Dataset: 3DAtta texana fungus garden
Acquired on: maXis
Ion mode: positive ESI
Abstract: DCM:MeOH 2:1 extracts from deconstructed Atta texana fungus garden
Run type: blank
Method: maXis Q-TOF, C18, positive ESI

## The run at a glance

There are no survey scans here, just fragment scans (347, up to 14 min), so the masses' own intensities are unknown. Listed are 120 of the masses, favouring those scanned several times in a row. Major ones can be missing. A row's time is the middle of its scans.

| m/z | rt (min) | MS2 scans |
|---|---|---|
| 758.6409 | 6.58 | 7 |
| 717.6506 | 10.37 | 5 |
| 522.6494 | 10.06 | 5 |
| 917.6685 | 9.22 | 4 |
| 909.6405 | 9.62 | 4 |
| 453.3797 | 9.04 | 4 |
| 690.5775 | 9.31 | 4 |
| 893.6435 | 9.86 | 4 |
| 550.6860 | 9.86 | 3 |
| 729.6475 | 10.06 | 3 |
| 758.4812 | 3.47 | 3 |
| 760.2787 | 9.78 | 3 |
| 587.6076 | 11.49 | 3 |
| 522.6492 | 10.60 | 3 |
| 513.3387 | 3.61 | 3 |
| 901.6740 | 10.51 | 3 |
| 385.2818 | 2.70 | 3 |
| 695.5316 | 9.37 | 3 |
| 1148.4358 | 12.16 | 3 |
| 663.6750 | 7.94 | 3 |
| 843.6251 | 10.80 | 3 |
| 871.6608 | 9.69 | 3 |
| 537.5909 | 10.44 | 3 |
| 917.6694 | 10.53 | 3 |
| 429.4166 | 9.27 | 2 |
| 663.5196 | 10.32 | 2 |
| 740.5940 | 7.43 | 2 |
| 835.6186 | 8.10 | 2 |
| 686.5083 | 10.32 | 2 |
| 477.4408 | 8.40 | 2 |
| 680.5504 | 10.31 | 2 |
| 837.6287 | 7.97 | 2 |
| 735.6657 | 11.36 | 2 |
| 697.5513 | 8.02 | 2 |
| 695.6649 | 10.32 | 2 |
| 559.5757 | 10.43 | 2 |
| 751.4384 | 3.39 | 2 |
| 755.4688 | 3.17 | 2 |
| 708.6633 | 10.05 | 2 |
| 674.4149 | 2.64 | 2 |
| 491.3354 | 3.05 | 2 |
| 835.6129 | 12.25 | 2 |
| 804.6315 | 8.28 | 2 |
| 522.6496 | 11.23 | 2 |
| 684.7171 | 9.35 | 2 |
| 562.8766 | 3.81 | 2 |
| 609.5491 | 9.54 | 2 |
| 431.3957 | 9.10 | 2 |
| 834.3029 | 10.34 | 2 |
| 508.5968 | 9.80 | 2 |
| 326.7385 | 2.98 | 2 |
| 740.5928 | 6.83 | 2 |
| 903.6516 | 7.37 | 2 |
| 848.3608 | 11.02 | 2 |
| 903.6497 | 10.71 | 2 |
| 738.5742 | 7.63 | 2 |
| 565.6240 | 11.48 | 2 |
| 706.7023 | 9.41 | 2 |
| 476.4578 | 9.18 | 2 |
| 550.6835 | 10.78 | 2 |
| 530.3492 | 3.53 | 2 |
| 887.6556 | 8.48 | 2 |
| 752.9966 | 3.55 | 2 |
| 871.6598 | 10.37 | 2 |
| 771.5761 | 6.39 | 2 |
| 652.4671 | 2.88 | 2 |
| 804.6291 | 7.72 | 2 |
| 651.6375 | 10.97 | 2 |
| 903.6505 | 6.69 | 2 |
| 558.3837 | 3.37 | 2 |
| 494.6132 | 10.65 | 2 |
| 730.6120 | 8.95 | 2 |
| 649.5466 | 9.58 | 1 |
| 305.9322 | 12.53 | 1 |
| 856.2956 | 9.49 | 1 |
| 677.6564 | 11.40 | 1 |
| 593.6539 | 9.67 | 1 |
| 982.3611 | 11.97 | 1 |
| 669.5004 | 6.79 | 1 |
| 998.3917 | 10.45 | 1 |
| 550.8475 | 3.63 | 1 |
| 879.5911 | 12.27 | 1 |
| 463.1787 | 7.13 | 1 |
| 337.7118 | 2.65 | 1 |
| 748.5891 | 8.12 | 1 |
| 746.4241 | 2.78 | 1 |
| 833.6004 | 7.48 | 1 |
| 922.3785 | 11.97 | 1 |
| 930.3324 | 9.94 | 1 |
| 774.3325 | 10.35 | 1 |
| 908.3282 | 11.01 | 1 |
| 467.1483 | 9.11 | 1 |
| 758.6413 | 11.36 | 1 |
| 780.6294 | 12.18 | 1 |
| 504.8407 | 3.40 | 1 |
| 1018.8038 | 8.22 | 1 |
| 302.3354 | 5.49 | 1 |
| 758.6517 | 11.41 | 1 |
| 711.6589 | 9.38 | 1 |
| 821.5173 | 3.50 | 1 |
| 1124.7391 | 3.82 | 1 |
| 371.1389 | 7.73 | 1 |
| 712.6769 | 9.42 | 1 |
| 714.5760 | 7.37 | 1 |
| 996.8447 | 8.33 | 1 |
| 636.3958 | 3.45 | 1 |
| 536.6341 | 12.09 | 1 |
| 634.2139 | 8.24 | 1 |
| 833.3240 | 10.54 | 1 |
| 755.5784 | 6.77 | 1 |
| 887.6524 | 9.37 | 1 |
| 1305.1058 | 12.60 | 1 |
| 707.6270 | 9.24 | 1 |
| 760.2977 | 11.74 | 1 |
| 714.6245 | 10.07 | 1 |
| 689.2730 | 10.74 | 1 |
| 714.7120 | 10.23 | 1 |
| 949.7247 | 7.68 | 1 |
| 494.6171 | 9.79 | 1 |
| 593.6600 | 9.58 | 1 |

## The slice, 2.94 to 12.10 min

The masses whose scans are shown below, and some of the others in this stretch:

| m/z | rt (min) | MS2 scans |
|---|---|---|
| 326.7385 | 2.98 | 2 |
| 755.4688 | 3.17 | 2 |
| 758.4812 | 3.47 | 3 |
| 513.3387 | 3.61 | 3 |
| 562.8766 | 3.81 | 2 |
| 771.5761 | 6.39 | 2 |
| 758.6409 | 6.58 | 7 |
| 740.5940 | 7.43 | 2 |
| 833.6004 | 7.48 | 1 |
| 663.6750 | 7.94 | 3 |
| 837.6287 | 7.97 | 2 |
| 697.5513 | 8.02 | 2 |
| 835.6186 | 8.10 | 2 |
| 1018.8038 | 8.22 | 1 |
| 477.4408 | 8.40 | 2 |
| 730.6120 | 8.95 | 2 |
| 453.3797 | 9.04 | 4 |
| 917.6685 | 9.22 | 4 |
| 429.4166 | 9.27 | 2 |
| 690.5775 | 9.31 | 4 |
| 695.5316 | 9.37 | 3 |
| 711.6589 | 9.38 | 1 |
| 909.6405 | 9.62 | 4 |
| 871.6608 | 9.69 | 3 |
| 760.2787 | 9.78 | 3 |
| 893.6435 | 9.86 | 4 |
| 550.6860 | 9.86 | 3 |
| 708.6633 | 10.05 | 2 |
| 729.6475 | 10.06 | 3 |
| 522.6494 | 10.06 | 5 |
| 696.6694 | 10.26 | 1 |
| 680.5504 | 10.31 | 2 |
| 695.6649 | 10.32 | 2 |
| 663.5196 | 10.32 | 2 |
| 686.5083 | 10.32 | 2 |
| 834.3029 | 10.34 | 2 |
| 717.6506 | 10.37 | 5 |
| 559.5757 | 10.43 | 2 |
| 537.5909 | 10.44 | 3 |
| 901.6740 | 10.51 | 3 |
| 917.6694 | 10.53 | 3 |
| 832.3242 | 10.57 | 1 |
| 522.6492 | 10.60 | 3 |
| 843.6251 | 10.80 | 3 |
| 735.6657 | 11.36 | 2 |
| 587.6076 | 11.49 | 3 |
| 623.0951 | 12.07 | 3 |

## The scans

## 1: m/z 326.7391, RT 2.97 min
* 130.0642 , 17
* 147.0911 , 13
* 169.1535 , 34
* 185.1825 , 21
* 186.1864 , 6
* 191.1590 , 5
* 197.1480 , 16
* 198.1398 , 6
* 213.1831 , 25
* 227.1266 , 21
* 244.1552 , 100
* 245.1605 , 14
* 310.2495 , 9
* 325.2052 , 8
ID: Formula: undetermined. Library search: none.

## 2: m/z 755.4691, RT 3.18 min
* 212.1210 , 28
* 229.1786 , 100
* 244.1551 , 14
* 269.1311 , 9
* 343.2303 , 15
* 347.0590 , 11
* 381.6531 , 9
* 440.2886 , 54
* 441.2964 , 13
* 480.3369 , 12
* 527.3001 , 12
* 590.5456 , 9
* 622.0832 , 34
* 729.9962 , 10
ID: Tentatively the lipid PI 28:0 (C37H71O13P, [M+H]+).

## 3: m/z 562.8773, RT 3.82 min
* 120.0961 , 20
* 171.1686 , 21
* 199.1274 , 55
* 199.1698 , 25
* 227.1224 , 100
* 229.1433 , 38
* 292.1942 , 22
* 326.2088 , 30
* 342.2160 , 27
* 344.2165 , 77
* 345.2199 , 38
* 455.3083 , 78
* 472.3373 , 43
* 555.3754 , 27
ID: Formula: undetermined. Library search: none.

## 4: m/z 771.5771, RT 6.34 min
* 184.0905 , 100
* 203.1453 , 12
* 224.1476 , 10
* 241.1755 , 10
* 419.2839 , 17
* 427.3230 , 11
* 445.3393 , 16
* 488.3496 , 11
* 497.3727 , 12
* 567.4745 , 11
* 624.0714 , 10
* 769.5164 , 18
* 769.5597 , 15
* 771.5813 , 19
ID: Formula: undetermined. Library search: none.

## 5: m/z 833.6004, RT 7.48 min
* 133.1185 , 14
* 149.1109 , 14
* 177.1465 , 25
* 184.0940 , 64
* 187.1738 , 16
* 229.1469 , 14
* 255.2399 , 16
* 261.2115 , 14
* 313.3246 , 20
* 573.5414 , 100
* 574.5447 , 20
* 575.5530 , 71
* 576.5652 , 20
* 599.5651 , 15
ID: Tentatively the lipid PS 38:2 (C44H82NO10P, [M+NH4]+).

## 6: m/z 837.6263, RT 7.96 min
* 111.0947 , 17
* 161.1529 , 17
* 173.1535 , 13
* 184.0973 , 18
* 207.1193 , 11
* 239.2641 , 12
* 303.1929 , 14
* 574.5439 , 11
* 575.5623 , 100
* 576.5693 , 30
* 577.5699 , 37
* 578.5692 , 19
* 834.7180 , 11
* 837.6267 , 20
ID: Low-mass fragments fit 161.1529 C9H21O2+. Formula: undetermined. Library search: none.

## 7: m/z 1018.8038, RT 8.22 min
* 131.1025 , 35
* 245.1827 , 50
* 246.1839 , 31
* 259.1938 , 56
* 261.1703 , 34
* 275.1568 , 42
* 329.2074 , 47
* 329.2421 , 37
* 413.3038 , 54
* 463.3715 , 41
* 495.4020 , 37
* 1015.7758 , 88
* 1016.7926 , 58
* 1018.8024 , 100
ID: Formula: undetermined. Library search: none.

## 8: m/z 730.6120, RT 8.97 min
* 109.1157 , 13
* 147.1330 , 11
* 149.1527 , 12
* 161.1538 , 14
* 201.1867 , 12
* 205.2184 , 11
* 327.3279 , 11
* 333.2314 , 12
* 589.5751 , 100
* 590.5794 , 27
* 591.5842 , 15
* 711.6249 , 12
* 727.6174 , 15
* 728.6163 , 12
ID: Low-mass fragments fit 161.1538 C9H21O2+. Formula: undetermined. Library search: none.

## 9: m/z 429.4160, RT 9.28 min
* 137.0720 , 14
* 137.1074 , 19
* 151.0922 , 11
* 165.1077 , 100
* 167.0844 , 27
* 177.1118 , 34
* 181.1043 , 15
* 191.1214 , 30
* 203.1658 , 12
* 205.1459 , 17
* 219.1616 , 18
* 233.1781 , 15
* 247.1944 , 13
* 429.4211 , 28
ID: Low-mass fragments fit 137.1074 C8H13N2+. Formula: undetermined. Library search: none.

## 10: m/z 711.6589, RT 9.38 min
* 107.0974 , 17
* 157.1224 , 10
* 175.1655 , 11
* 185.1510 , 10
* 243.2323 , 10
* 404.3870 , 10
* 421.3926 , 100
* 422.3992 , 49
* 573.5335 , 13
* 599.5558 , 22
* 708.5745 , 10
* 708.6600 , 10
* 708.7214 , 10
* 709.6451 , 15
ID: Low-mass fragments fit 157.1224 C9H17O2+. Candidate ion formulas, none certain: C43H87N2O5+, score 0.16. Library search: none.

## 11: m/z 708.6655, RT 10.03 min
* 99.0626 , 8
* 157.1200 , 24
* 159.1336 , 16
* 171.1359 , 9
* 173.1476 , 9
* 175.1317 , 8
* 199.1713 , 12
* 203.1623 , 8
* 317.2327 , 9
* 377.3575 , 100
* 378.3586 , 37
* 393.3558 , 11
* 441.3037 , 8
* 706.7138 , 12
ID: C48H86NO2+; most likely C48H82O2 as [M+NH4]+. No structure assigned. Much of the strong signal is not assigned to this ion.

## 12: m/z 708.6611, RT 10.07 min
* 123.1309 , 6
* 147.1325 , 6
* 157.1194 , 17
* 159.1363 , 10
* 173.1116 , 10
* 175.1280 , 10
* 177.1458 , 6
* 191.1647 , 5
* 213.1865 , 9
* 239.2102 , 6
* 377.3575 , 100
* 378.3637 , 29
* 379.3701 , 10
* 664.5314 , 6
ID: Ion formula probably C48H86NO2+. A better scan would help confirm this. Much of the strong signal is not assigned to this ion.

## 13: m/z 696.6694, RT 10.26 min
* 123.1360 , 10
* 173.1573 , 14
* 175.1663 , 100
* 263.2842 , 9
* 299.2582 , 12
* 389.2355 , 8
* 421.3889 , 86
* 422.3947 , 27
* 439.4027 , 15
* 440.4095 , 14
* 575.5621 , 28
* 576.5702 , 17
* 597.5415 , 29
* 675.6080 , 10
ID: Formula: undetermined. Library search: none.

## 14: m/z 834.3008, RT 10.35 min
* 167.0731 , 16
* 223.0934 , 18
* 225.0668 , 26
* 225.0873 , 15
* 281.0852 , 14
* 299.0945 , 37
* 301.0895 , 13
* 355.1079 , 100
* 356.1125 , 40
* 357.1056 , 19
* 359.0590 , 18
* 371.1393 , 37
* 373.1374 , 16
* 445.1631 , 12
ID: Ion formula probably C36H52NO21+.

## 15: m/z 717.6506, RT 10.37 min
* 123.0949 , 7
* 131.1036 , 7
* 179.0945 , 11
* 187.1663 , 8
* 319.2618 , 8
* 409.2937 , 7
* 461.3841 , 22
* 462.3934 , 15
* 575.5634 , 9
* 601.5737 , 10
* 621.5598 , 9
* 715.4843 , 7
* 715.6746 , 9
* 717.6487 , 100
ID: Candidate ion formulas, none certain: C45H85N2O4+, score 0.18. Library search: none.

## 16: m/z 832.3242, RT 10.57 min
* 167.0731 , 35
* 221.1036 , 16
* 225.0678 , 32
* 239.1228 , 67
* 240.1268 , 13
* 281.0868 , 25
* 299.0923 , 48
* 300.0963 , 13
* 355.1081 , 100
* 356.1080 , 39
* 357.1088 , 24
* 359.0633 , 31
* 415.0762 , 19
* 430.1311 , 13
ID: Ion formula probably C37H54NO20+.

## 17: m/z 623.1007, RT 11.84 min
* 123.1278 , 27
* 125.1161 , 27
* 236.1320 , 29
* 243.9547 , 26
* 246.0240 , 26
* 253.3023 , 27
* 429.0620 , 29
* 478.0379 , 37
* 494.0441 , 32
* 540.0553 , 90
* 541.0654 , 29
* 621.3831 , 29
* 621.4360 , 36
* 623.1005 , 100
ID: Ion formula probably C23H28BrN8O6S+.

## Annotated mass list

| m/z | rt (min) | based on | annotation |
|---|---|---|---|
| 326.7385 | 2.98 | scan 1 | unknown |
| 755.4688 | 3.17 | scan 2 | tentatively PI 28:0, C37H71O13P [M+H]+ |
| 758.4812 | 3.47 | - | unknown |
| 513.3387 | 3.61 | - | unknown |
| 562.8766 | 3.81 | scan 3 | unknown |
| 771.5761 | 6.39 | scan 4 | unknown |
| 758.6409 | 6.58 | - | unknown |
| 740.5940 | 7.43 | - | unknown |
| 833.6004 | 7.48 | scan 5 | tentatively PS 38:2, C44H82NO10P [M+NH4]+ |
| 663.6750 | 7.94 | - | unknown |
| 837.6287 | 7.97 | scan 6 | unknown |
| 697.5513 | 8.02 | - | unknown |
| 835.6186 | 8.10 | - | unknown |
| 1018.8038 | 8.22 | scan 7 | unknown |
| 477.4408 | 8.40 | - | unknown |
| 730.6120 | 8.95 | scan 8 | unknown |
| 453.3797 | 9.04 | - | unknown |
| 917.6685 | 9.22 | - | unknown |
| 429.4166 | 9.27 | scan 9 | unknown |
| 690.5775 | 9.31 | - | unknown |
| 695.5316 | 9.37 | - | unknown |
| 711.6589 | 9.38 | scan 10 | unknown |
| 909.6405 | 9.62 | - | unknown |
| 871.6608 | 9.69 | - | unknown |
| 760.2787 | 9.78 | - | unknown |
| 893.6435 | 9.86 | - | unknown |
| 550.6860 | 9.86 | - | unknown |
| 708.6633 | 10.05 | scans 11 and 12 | probably C48H82O2 [M+NH4]+ (the spectrum may be mixed) |
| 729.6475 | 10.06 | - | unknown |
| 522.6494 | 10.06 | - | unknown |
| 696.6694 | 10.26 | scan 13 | unknown |
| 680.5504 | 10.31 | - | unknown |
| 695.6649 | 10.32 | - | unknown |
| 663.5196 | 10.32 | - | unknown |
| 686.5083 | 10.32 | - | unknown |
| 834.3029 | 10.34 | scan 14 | tentatively C36H52NO21+ |
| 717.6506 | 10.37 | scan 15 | unknown |
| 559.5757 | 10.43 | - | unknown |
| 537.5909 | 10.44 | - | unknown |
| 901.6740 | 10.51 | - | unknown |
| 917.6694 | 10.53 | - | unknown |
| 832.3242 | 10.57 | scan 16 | tentatively C37H54NO20+ |
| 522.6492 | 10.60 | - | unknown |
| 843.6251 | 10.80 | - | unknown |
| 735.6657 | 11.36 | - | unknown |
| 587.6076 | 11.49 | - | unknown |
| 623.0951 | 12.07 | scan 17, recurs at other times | tentatively C23H28BrN8O6S+ (perhaps background, or a peak's tail) |